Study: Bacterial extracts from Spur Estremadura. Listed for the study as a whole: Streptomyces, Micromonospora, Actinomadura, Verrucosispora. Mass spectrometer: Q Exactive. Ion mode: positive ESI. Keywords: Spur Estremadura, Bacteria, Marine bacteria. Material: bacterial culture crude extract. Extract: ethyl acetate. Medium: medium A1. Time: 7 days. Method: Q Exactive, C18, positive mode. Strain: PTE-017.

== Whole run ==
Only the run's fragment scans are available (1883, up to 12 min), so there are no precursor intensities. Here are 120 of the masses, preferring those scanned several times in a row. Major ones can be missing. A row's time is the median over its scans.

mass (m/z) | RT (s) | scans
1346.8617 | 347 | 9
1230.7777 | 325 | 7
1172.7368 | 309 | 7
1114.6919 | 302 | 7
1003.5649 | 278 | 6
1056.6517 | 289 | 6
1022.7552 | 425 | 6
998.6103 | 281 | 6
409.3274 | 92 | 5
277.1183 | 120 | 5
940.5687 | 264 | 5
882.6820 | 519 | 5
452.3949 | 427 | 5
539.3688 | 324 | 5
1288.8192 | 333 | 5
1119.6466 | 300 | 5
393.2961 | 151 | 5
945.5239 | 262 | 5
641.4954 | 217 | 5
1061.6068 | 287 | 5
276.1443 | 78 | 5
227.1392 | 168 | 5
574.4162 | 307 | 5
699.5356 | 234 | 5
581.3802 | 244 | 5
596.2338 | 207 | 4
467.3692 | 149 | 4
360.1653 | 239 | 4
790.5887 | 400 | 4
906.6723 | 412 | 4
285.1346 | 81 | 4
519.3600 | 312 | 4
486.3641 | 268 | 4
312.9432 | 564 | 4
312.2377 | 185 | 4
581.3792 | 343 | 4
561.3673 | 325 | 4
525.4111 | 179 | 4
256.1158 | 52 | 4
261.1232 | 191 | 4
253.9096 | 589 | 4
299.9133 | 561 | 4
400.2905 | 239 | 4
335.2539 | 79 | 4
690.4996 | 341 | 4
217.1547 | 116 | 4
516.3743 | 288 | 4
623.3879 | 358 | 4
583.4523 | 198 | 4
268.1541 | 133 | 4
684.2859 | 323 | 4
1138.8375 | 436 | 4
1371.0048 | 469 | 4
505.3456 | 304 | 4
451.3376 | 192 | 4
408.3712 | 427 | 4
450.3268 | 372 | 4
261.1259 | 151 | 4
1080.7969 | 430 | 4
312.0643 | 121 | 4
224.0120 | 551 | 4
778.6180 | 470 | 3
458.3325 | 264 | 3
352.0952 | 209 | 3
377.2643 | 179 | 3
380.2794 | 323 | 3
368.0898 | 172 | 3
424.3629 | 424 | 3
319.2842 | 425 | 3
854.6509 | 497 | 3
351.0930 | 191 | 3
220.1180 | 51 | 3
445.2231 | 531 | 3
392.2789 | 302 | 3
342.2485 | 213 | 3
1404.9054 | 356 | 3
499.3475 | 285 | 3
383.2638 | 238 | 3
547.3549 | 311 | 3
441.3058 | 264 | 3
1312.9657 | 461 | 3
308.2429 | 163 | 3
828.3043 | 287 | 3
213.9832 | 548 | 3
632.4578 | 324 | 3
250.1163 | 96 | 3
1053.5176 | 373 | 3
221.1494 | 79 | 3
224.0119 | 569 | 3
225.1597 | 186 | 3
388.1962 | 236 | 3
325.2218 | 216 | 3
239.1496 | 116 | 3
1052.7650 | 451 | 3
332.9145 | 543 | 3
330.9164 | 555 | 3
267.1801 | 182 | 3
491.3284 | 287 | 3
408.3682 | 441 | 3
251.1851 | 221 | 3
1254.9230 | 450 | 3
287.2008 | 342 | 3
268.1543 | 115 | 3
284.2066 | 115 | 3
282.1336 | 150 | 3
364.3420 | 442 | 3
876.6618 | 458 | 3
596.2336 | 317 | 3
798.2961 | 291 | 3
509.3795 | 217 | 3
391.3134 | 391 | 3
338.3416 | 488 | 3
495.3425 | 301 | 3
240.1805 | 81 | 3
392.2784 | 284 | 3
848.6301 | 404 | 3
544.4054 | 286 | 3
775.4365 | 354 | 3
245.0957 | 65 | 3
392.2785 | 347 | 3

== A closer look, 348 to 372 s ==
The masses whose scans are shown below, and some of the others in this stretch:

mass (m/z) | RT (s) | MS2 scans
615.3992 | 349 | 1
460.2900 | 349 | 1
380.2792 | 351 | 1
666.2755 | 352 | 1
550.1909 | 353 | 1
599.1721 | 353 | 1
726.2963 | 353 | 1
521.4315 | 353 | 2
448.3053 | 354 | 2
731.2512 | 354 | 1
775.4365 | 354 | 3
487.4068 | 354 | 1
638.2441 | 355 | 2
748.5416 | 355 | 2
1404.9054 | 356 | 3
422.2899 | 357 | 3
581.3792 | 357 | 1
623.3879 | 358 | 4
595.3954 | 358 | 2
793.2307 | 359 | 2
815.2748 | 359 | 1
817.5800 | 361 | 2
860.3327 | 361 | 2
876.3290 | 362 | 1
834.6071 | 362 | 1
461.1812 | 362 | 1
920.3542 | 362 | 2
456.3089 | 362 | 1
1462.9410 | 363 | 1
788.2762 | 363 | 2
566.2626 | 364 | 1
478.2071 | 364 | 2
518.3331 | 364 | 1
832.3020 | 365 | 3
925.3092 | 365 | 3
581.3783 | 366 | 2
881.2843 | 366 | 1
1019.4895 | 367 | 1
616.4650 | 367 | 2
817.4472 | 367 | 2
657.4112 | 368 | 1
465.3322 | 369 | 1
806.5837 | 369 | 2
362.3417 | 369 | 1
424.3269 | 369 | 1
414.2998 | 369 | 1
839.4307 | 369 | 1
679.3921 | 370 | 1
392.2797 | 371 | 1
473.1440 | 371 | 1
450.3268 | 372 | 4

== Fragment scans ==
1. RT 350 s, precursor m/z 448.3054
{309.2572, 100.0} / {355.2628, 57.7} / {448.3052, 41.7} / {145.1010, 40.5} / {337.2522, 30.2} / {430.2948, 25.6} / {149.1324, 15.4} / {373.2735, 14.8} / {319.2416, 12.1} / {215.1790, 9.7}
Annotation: Ion formula C26H42NO5+; adduct and structure open. Likely class: Steroids and steroid derivatives.
Fragment ions:
  m/z 145.1010 C11H13+
  m/z 149.1324 C11H17+
  m/z 215.1790 C16H23+
  m/z 309.2572 C23H33+
  m/z 319.2416 C24H31+
  m/z 337.2522 C24H33O+
  m/z 355.2628 C24H35O2+ loss of C2H7NO3
  m/z 373.2735 C24H37O3+ loss of C2H5NO2
  m/z 430.2948 C26H40NO4+ loss of H2O
  m/z 448.3052 C26H42NO5+ (precursor)

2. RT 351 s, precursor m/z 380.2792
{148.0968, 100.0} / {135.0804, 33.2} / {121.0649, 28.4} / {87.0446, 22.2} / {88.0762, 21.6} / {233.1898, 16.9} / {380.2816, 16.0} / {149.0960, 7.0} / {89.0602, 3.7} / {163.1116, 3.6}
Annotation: Ion formula C22H38NO4+; adduct and structure open.
Fragment ions:
  m/z 87.0446 C4H7O2+
  m/z 88.0762 C4H10NO+
  m/z 121.0649 C8H9O+
  m/z 135.0804 C9H11O+
  m/z 148.0968 C6H14NO3+
  m/z 149.0960 C10H13O+
  m/z 233.1898 C16H25O+
  m/z 380.2816 C22H38NO4+ (precursor)

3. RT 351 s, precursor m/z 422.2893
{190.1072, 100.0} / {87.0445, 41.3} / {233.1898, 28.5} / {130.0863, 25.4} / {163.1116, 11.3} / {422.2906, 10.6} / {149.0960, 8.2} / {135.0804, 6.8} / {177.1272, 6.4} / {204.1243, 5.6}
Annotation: Ion formula probably C24H40NO5+.
Fragment ions:
  m/z 87.0445 C4H7O2+
  m/z 130.0863 C6H12NO2+
  m/z 135.0804 C9H11O+
  m/z 149.0960 C10H13O+
  m/z 163.1116 C11H15O+
  m/z 177.1272 C12H17O+
  m/z 190.1072 C8H16NO4+
  m/z 233.1898 C16H25O+
  m/z 422.2906 C24H40NO5+ (precursor)

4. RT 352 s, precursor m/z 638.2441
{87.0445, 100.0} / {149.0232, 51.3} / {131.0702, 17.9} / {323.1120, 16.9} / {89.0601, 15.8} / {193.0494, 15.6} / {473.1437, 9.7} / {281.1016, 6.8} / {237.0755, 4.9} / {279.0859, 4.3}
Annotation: Likely formula C30H36O14 ([M+NH4]+, ion C30H40NO14+).
Ranked candidates for C30H36O14 [M+NH4]+:
  CC(=O)OCCOCCOC(=O)c1ccccc1C(=O)OCCOCCOC(=O)c1ccccc1C(=O)OCCOCCO (in silico): 0.15
  something else: 0.85
Fragment ions:
  m/z 87.0445 C4H7O2+
  m/z 89.0601 C4H9O2+
  m/z 131.0702 C6H11O3+
  m/z 149.0232 C8H5O3+
  m/z 193.0494 C10H9O4+
  m/z 237.0755 C12H13O5+
  m/z 279.0859 C14H15O6+
  m/z 281.1016 C14H17O6+
  m/z 323.1120 C16H19O7+
  m/z 473.1437 C24H25O10+

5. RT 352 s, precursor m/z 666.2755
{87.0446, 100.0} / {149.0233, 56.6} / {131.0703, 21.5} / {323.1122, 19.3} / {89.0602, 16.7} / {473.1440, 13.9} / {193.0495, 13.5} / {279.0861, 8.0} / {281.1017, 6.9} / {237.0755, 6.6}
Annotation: Likely formula C32H40O14 ([M+NH4]+, ion C32H44NO14+).
Ranked candidates for C32H40O14 [M+NH4]+:
  O=C1OCCOCCOCCOCCOC(=O)c2ccccc2C(=O)OCCOCCOCCOCCOC(=O)c2ccccc21: 0.38
  something else: 0.62
Fragment ions:
  m/z 87.0446 C4H7O2+
  m/z 89.0602 C4H9O2+
  m/z 131.0703 C6H11O3+
  m/z 149.0233 C8H5O3+
  m/z 193.0495 C10H9O4+
  m/z 237.0755 C12H13O5+
  m/z 279.0861 C14H15O6+
  m/z 281.1017 C14H17O6+
  m/z 323.1122 C16H19O7+
  m/z 473.1440 C24H25O10+

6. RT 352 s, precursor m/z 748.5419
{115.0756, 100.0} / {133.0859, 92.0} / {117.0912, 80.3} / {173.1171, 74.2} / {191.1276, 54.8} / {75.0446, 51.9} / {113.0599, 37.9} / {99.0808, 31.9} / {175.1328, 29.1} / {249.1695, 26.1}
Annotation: Likely formula C36H74O14 ([M+NH4]+, ion C36H78NO14+).
Fragment ions:
  m/z 75.0446 C3H7O2+
  m/z 99.0808 C6H11O+
  m/z 113.0599 C6H9O2+
  m/z 115.0756 C6H11O2+
  m/z 117.0912 C6H13O2+
  m/z 133.0859 C6H13O3+
  m/z 173.1171 C9H17O3+
  m/z 175.1328 C9H19O3+
  m/z 191.1276 C9H19O4+
  m/z 249.1695 C12H25O5+

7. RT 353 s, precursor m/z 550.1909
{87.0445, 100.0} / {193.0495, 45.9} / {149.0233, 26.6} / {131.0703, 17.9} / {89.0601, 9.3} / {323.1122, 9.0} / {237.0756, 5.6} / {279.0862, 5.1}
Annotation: Likely formula C26H28O12 ([M+NH4]+, ion C26H32NO12+). Likely class: Carboxylic acids and derivatives.
Ranked candidates for C26H28O12 [M+NH4]+:
  CC(=O)OCCOCCOC(=O)c1ccccc1C(=O)OCCOCCOC(=O)c1ccccc1C(=O)O (in silico): 0.17
  something else: 0.83
Fragment ions:
  m/z 87.0445 C4H7O2+
  m/z 89.0601 C4H9O2+
  m/z 131.0703 C6H11O3+
  m/z 149.0233 C8H5O3+
  m/z 193.0495 C10H9O4+
  m/z 237.0756 C12H13O5+
  m/z 279.0862 C14H15O6+
  m/z 323.1122 C16H19O7+

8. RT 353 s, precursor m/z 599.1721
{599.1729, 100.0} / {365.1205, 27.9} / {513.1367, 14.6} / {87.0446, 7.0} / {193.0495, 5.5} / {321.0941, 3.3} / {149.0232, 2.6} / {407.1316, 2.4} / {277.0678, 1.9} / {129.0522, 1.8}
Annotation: Likely formula C28H32O13 ([M+Na]+, ion C28H32NaO13+). Likely class: Carboxylic acids and derivatives.
Ranked candidates for C28H32O13 [M+Na]+:
  CC(=O)OCCOC(=O)c1ccccc1C(=O)OCCOCCOC(=O)c1ccccc1C(=O)OCCOCCO (in silico): 0.14
  something else: 0.86
Fragment ions:
  m/z 87.0446 C4H7O2+
  m/z 129.0522 C4H10NaO3+
  m/z 149.0232 C8H5O3+
  m/z 193.0495 C10H9O4+
  m/z 277.0678 C12H14NaO6+
  m/z 321.0941 C14H18NaO7+
  m/z 365.1205 C16H22NaO8+
  m/z 599.1729 C28H32NaO13+ (precursor)

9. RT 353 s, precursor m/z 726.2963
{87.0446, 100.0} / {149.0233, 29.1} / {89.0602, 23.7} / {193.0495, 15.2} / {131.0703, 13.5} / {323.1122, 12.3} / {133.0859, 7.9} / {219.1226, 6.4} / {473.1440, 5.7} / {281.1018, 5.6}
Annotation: Ion formula probably C34H48NO16+.
Fragment ions:
  m/z 87.0446 C4H7O2+
  m/z 89.0602 C4H9O2+
  m/z 131.0703 C6H11O3+
  m/z 133.0859 C6H13O3+
  m/z 149.0233 C8H5O3+
  m/z 193.0495 C10H9O4+
  m/z 219.1226 C10H19O5+
  m/z 281.1018 C14H17O6+
  m/z 323.1122 C16H19O7+
  m/z 473.1440 C24H25O10+

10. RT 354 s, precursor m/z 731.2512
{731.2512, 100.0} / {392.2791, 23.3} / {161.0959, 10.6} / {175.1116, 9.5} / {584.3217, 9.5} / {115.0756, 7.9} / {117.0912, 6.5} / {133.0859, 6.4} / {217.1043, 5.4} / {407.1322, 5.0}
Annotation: Ion formula probably C34H44NaO16+.
Fragment ions:
  m/z 115.0756 C6H11O2+
  m/z 117.0912 C6H13O2+
  m/z 133.0859 C6H13O3+
  m/z 161.0959 C11H13O+
  m/z 175.1116 C12H15O+
  m/z 217.1043 C8H18NaO5+
  m/z 731.2512 C34H44NaO16+ (precursor)

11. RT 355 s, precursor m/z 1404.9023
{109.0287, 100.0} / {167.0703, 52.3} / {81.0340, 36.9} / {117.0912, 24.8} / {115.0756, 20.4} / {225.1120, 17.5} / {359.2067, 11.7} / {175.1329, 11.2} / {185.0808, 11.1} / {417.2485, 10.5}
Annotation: Fragments with one fitting formula: 117.0912 C6H13O2+, 115.0756 C6H11O2+, 109.0287 C6H5O2+, 81.0340 C5H5O+. Formula: undetermined. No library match.

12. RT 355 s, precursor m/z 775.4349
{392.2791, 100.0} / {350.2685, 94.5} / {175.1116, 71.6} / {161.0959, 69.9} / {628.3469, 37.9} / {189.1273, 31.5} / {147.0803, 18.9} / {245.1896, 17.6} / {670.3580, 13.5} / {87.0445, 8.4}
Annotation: Fragments with one fitting formula: 87.0445 C4H7O2+. Formula: undetermined. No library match.

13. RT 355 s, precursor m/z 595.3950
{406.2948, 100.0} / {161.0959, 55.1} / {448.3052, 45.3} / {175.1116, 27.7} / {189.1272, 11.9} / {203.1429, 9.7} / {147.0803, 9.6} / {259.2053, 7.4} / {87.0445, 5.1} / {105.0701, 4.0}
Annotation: Fragments with one fitting formula: 87.0445 C4H7O2+. Tentative formulas, best first: C32H55N2O8+, score 0.37. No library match.

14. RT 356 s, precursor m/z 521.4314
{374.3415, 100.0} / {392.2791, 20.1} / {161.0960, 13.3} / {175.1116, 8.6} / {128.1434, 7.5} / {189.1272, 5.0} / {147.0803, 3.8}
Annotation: Ion formula probably C31H57N2O4+.
Fragment ions:
  m/z 128.1434 C8H18N+
  m/z 161.0960 C11H13O+
  m/z 175.1116 C12H15O+
  m/z 189.1272 C13H17O+
  m/z 374.3415 C25H44NO+
  m/z 392.2791 C23H38NO4+

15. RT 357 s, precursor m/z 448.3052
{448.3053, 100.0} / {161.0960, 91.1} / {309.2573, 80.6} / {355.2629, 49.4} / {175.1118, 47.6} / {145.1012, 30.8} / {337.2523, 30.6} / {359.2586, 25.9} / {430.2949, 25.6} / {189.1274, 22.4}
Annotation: Ion formula C26H42NO5+; adduct and structure open. Likely class: Steroids and steroid derivatives.
Fragment ions:
  m/z 145.1012 C11H13+
  m/z 161.0960 C11H13O+
  m/z 175.1118 C12H15O+
  m/z 189.1274 C13H17O+
  m/z 309.2573 C23H33+
  m/z 337.2523 C24H33O+
  m/z 355.2629 C24H35O2+ loss of C2H7NO3
  m/z 359.2586 C23H35O3+ loss of C3H7NO2
  m/z 430.2949 C26H40NO4+ loss of H2O
  m/z 448.3053 C26H42NO5+ (precursor)

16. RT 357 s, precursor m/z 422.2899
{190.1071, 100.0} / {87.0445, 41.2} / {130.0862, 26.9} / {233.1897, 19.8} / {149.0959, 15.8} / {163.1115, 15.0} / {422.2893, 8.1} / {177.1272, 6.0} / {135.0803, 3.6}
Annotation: Ion formula probably C24H40NO5+.
Fragment ions:
  m/z 87.0445 C4H7O2+
  m/z 130.0862 C6H12NO2+
  m/z 149.0959 C10H13O+
  m/z 163.1115 C11H15O+
  m/z 177.1272 C12H17O+
  m/z 190.1071 C8H16NO4+
  m/z 233.1897 C16H25O+
  m/z 422.2893 C24H40NO5+ (precursor)

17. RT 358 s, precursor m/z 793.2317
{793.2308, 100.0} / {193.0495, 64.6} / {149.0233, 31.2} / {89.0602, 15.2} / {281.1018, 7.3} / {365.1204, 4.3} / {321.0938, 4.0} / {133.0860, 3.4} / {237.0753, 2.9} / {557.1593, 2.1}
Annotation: Likely formula C38H42O17 ([M+Na]+, ion C38H42NaO17+).
Fragment ions:
  m/z 89.0602 C4H9O2+
  m/z 133.0860 C6H13O3+
  m/z 149.0233 C8H5O3+
  m/z 193.0495 C10H9O4+
  m/z 237.0753 C12H13O5+
  m/z 281.1018 C14H17O6+
  m/z 321.0938 C14H18NaO7+
  m/z 365.1204 C16H22NaO8+
  m/z 793.2308 C38H42NaO17+ (precursor)

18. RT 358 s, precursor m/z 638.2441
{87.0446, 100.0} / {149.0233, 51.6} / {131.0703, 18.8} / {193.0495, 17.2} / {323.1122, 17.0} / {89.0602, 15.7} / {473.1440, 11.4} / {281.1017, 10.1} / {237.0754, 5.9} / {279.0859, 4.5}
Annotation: Likely formula C30H36O14 ([M+NH4]+, ion C30H40NO14+).
Ranked candidates for C30H36O14 [M+NH4]+:
  CC(=O)OCCOCCOC(=O)c1ccccc1C(=O)OCCOCCOC(=O)c1ccccc1C(=O)OCCOCCO (in silico): 0.15
  something else: 0.85
Fragment ions:
  m/z 87.0446 C4H7O2+
  m/z 89.0602 C4H9O2+
  m/z 131.0703 C6H11O3+
  m/z 149.0233 C8H5O3+
  m/z 193.0495 C10H9O4+
  m/z 237.0754 C12H13O5+
  m/z 279.0859 C14H15O6+
  m/z 281.1017 C14H17O6+
  m/z 323.1122 C16H19O7+
  m/z 473.1440 C24H25O10+

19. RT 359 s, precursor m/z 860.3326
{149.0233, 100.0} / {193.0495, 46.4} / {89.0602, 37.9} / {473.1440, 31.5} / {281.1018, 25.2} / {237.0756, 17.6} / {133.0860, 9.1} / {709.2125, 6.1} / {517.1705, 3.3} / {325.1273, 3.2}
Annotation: Ion formula probably C42H54NO18+.
Fragment ions:
  m/z 89.0602 C4H9O2+
  m/z 133.0860 C6H13O3+
  m/z 149.0233 C8H5O3+
  m/z 193.0495 C10H9O4+
  m/z 237.0756 C12H13O5+
  m/z 281.1018 C14H17O6+
  m/z 473.1440 C24H25O10+

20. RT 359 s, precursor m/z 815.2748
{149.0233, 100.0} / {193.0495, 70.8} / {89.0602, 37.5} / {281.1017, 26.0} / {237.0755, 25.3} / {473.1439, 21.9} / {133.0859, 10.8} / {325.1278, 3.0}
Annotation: Likely formula C40H46O18 ([M+H]+, ion C40H47O18+).
Ranked candidates for C40H46O18 [M+H]+:
  O=C(OCCOCCO)c1ccc(C(=O)OCCOCCOC(=O)c2ccc(C(=O)OCCOCCOC(=O)c3ccc(C(=O)OCCOCCO)cc3)cc2)cc1: 0.13
  O=C(OCCOCCO)c1ccccc1C(=O)OCCOCCOC(=O)c1ccccc1C(=O)OCCOCCOC(=O)c1ccccc1C(=O)OCCOCCO (in silico): 0.04
  O=C(OCCOCCOCCO)c1ccccc1C(=O)OCCOC(=O)c1ccccc1C(=O)OCCOC(=O)c1ccccc1C(=O)OCCOCCOCCO (in silico): 0.03
  something else: 0.80
Fragment ions:
  m/z 89.0602 C4H9O2+
  m/z 133.0859 C6H13O3+
  m/z 149.0233 C8H5O3+
  m/z 193.0495 C10H9O4+
  m/z 237.0755 C12H13O5+
  m/z 281.1017 C14H17O6+
  m/z 473.1439 C24H25O10+

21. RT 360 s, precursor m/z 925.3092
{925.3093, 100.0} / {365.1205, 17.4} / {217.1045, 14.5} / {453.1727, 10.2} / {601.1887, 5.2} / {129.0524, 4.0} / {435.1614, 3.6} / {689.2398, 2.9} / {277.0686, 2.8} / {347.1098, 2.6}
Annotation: Likely formula C44H54O20 ([M+Na]+, ion C44H54NaO20+). Likely class: Benzene and substituted derivatives.
Ranked candidates for C44H54O20 [M+Na]+:
  O=C(OCCOCCO)c1ccccc1C(=O)OCCOCCOC(=O)c1ccccc1C(=O)OCCOCCOC(=O)c1ccccc1C(=O)OCCOCCOCCOCCO (in silico): 0.22
  something else: 0.78
Fragment ions:
  m/z 129.0524 C4H10NaO3+
  m/z 217.1045 C8H18NaO5+
  m/z 277.0686 C12H14NaO6+
  m/z 347.1098 C16H20NaO7+
  m/z 365.1205 C16H22NaO8+
  m/z 435.1614 C20H28NaO9+
  m/z 453.1727 C20H30NaO10+
  m/z 925.3093 C44H54NaO20+ (precursor)

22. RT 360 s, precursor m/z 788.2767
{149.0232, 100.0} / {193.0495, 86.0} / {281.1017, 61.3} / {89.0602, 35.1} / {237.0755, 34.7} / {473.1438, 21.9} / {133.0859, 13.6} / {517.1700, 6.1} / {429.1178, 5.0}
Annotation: Elutes with scan 17, and together they fit one molecule, C38H42O17, as [M+Na]+ there and [M+NH4]+ here. So this ion is probably C38H46NO17+.
Fragment ions:
  m/z 89.0602 C4H9O2+
  m/z 133.0859 C6H13O3+
  m/z 149.0232 C8H5O3+
  m/z 193.0495 C10H9O4+
  m/z 237.0755 C12H13O5+
  m/z 281.1017 C14H17O6+
  m/z 429.1178 C22H21O9+
  m/z 473.1438 C24H25O10+
  m/z 517.1700 C26H29O11+

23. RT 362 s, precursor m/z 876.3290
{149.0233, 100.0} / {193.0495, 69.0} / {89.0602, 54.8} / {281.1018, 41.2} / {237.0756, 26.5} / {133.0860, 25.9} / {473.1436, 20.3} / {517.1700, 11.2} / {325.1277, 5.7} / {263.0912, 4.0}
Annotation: Likely formula C42H50O19 ([M+NH4]+, ion C42H54NO19+).
Ranked candidates for C42H50O19 [M+NH4]+:
  O=C(OCCOCCO)c1ccccc1C(=O)OCCOCCOC(=O)c1ccccc1C(=O)OCCOCCOC(=O)c1ccccc1C(=O)OCCOCCOCCO (in silico): 0.15
  something else: 0.85
Fragment ions:
  m/z 89.0602 C4H9O2+
  m/z 133.0860 C6H13O3+
  m/z 149.0233 C8H5O3+
  m/z 193.0495 C10H9O4+
  m/z 237.0756 C12H13O5+
  m/z 281.1018 C14H17O6+
  m/z 325.1277 C16H21O7+
  m/z 473.1436 C24H25O10+
  m/z 517.1700 C26H29O11+

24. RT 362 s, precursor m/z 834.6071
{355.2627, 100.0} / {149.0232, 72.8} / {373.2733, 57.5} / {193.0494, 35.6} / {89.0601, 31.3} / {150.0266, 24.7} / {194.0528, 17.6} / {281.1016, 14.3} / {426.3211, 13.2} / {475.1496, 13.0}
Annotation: Ion formula C48H84NO10+; adduct and structure open. This scan alone may not settle the call.
Fragment ions:
  m/z 149.0232 C8H5O3+
  m/z 193.0494 C10H9O4+
  m/z 281.1016 C14H17O6+
  m/z 355.2627 C24H35O2+
  m/z 373.2733 C24H37O3+
  m/z 426.3211 C24H44NO5+

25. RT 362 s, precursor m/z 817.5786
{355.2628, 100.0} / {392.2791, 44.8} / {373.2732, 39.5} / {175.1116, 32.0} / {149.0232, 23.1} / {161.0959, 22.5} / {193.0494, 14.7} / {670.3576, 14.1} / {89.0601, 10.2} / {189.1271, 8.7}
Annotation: Ion formula C48H81O10+; adduct and structure open. This scan alone may not settle the call.
Fragment ions:
  m/z 149.0232 C8H5O3+
  m/z 161.0959 C11H13O+
  m/z 175.1116 C12H15O+
  m/z 189.1271 C13H17O+
  m/z 193.0494 C10H9O4+
  m/z 355.2628 C24H35O2+
  m/z 373.2732 C24H37O3+

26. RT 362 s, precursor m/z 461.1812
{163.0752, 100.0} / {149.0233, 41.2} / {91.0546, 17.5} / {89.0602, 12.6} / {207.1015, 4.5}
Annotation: Tentative formulas, best first: C24H29O9+, score 0.84. If C24H29O9+: assigned ions: 207.1015 C12H15O3+, 163.0752 C10H11O2+, 149.0233 C8H5O3+, 91.0546 C7H7+, 89.0602 C4H9O2+. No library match.

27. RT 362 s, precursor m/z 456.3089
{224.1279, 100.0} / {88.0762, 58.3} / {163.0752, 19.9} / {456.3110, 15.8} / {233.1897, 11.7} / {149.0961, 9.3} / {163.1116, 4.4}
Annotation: Tentative formulas, best first: C21H47NO7P+, score 0.51; C28H42NO4+, score 0.33. If C21H47NO7P+: assigned product ions: 233.1897 C16H25O+, 224.1279 C12H18NO3+, 163.1116 C11H15O+, 163.0752 C10H11O2+, 149.0961 C10H13O+, 88.0762 C4H10NO+. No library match.

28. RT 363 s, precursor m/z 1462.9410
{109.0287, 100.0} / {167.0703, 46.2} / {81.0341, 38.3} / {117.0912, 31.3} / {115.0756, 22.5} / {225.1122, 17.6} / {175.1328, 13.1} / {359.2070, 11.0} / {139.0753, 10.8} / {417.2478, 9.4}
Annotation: Fragments with one fitting formula: 117.0912 C6H13O2+, 115.0756 C6H11O2+, 109.0287 C6H5O2+, 81.0341 C5H5O+. Formula: undetermined. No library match.

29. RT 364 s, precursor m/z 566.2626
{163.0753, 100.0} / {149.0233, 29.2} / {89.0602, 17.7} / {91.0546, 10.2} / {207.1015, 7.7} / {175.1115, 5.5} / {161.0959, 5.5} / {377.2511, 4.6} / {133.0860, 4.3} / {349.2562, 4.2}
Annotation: Fragments with one fitting formula: 91.0546 C7H7+, 89.0602 C4H9O2+. Commonly read as 89.0602 (polyethylene glycol unit), though other structures fit. Tentative formulas, best first: C25H44NO11S+, score 0.14. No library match.

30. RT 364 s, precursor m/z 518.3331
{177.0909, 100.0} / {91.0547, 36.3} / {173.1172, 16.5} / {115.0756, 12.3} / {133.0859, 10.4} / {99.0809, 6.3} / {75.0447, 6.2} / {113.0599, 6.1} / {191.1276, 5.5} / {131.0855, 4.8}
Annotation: Tentative formulas, best first: C26H48NO9+, score 0.86. The first would be C26H44O9 as [M+NH4]+. If C26H48NO9+: fragment formulas: 191.1276 C9H19O4+, 177.0909 C11H13O2+, 173.1172 C9H17O3+, 133.0859 C6H13O3+, 131.0855 C10H11+, 115.0756 C6H11O2+, 113.0599 C6H9O2+, 99.0809 C6H11O+, 91.0547 C7H7+, 75.0447 C3H7O2+. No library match.

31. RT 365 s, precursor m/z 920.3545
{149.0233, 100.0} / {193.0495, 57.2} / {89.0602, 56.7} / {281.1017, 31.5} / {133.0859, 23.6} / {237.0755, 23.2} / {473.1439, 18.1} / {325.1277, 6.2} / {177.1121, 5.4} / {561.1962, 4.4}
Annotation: Elutes with scan 21, and the two masses fit one molecule, C44H54O20, as [M+Na]+ there and [M+NH4]+ here. That would make the ion C44H58NO20+.
Fragment ions:
  m/z 89.0602 C4H9O2+
  m/z 133.0859 C6H13O3+
  m/z 149.0233 C8H5O3+
  m/z 177.1121 C8H17O4+
  m/z 193.0495 C10H9O4+
  m/z 237.0755 C12H13O5+
  m/z 281.1017 C14H17O6+
  m/z 325.1277 C16H21O7+
  m/z 473.1439 C24H25O10+
  m/z 561.1962 C28H33O12+

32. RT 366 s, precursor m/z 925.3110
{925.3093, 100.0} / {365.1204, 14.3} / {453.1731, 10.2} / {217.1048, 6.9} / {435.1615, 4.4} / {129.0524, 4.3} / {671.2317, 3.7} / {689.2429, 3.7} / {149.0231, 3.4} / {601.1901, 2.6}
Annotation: Likely formula C44H54O20 ([M+Na]+, ion C44H54NaO20+). Likely class: Benzene and substituted derivatives.
Ranked candidates for C44H54O20 [M+Na]+:
  O=C(OCCOCCO)c1ccccc1C(=O)OCCOCCOC(=O)c1ccccc1C(=O)OCCOCCOC(=O)c1ccccc1C(=O)OCCOCCOCCOCCO (in silico): 0.22
  something else: 0.78
Fragment ions:
  m/z 129.0524 C4H10NaO3+
  m/z 149.0231 C8H5O3+
  m/z 217.1048 C8H18NaO5+
  m/z 365.1204 C16H22NaO8+
  m/z 435.1615 C20H28NaO9+
  m/z 925.3093 C44H54NaO20+ (precursor)

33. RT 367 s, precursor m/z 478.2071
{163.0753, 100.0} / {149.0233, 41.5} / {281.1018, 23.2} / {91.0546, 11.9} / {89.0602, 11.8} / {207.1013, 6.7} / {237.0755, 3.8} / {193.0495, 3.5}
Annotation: Tentative formulas, best first: C24H32NO9+, score 0.87. The first would be C24H28O9 as [M+NH4]+. If C24H32NO9+: fragments: 281.1018 C14H17O6+, 207.1013 C12H15O3+, 163.0753 C10H11O2+, 149.0233 C8H5O3+, 91.0546 C7H7+, 89.0602 C4H9O2+. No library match.

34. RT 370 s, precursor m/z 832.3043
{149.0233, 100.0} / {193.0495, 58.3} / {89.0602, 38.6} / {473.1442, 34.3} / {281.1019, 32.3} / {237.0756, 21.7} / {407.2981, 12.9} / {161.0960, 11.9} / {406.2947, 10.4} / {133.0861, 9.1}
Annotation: Likely formula C40H46O18 ([M+NH4]+, ion C40H50NO18+).
Ranked candidates for C40H46O18 [M+NH4]+:
  O=C(OCCOCCO)c1ccc(C(=O)OCCOCCOC(=O)c2ccc(C(=O)OCCOCCOC(=O)c3ccc(C(=O)OCCOCCO)cc3)cc2)cc1: 0.10
  O=C(OCCOCCO)c1ccccc1C(=O)OCCOCCOC(=O)c1ccccc1C(=O)OCCOCCOC(=O)c1ccccc1C(=O)OCCOCCO (in silico): 0.06
  O=C(OCCOCCOCCO)c1ccccc1C(=O)OCCOC(=O)c1ccccc1C(=O)OCCOC(=O)c1ccccc1C(=O)OCCOCCOCCO (in silico): 0.03
  something else: 0.81
Fragment ions:
  m/z 89.0602 C4H9O2+
  m/z 133.0861 C6H13O3+
  m/z 149.0233 C8H5O3+
  m/z 161.0960 C11H13O+
  m/z 193.0495 C10H9O4+
  m/z 237.0756 C12H13O5+
  m/z 281.1019 C14H17O6+
  m/z 406.2947 C24H40NO4+
  m/z 473.1442 C24H25O10+

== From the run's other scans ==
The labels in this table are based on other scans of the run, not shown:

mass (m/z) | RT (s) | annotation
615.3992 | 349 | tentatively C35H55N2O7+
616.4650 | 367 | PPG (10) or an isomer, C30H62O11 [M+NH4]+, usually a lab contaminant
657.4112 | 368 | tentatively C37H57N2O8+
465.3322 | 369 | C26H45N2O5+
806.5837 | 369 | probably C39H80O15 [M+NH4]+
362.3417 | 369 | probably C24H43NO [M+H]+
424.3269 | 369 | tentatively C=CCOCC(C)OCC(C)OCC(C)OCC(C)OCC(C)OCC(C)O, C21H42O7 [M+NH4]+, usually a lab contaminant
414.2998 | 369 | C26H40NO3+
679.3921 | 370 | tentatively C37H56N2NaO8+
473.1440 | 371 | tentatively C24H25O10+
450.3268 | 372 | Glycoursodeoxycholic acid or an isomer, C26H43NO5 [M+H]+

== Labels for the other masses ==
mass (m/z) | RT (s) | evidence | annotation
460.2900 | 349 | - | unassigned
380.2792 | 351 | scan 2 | C22H38NO4+
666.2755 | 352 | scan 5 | probably C32H40O14 [M+NH4]+
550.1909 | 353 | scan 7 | probably C26H28O12 [M+NH4]+
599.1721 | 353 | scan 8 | probably C28H32O13 [M+Na]+
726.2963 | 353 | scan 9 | tentatively C34H48NO16+
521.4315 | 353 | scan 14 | tentatively C31H57N2O4+
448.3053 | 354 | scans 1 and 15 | C26H42NO5+
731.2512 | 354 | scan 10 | tentatively C34H44NaO16+
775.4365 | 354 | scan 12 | unassigned
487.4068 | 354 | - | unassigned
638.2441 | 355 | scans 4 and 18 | probably C30H36O14 [M+NH4]+
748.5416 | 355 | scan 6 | probably C36H74O14 [M+NH4]+
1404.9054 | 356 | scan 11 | unassigned
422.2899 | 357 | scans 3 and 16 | tentatively C24H40NO5+
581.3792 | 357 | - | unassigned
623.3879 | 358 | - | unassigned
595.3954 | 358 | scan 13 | unassigned
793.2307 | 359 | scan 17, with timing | probably [M+Na]+ of the molecule that gives 788.2762 (C38H42O17)
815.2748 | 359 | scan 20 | probably C40H46O18 [M+H]+
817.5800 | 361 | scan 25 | probably C48H81O10+
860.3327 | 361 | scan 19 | tentatively C42H54NO18+
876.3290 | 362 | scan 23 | probably C42H50O19 [M+NH4]+
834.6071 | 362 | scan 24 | probably C48H84NO10+
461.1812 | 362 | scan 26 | unassigned
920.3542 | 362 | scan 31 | probably C44H54O20 [M+NH4]+
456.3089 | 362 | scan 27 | unassigned
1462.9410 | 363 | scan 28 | unassigned
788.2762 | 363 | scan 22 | probably C38H42O17 [M+NH4]+
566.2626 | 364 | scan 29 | unassigned
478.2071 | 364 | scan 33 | unassigned
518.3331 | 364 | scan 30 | unassigned
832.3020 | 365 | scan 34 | probably C40H46O18 [M+NH4]+
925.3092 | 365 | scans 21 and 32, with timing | probably [M+Na]+ of the molecule that gives 920.3542 (C44H54O20)
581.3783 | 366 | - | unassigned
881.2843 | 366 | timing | probably [M+Na]+ of the molecule that gives 876.3290 (C42H50O19)
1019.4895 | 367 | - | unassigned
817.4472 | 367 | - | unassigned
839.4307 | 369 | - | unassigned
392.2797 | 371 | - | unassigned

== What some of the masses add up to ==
- At 362 s, 2 masses probably come from one molecule, C42H50O19: 876.3290 [M+NH4]+ and 881.2843 [M+Na]+.
- At 362 s, 2 masses probably come from one molecule, C44H54O20: 920.3542 [M+NH4]+ and 925.3092 [M+Na]+.
- At 363 s, 2 masses probably come from one molecule, C38H42O17: 788.2762 [M+NH4]+ and 793.2307 [M+Na]+.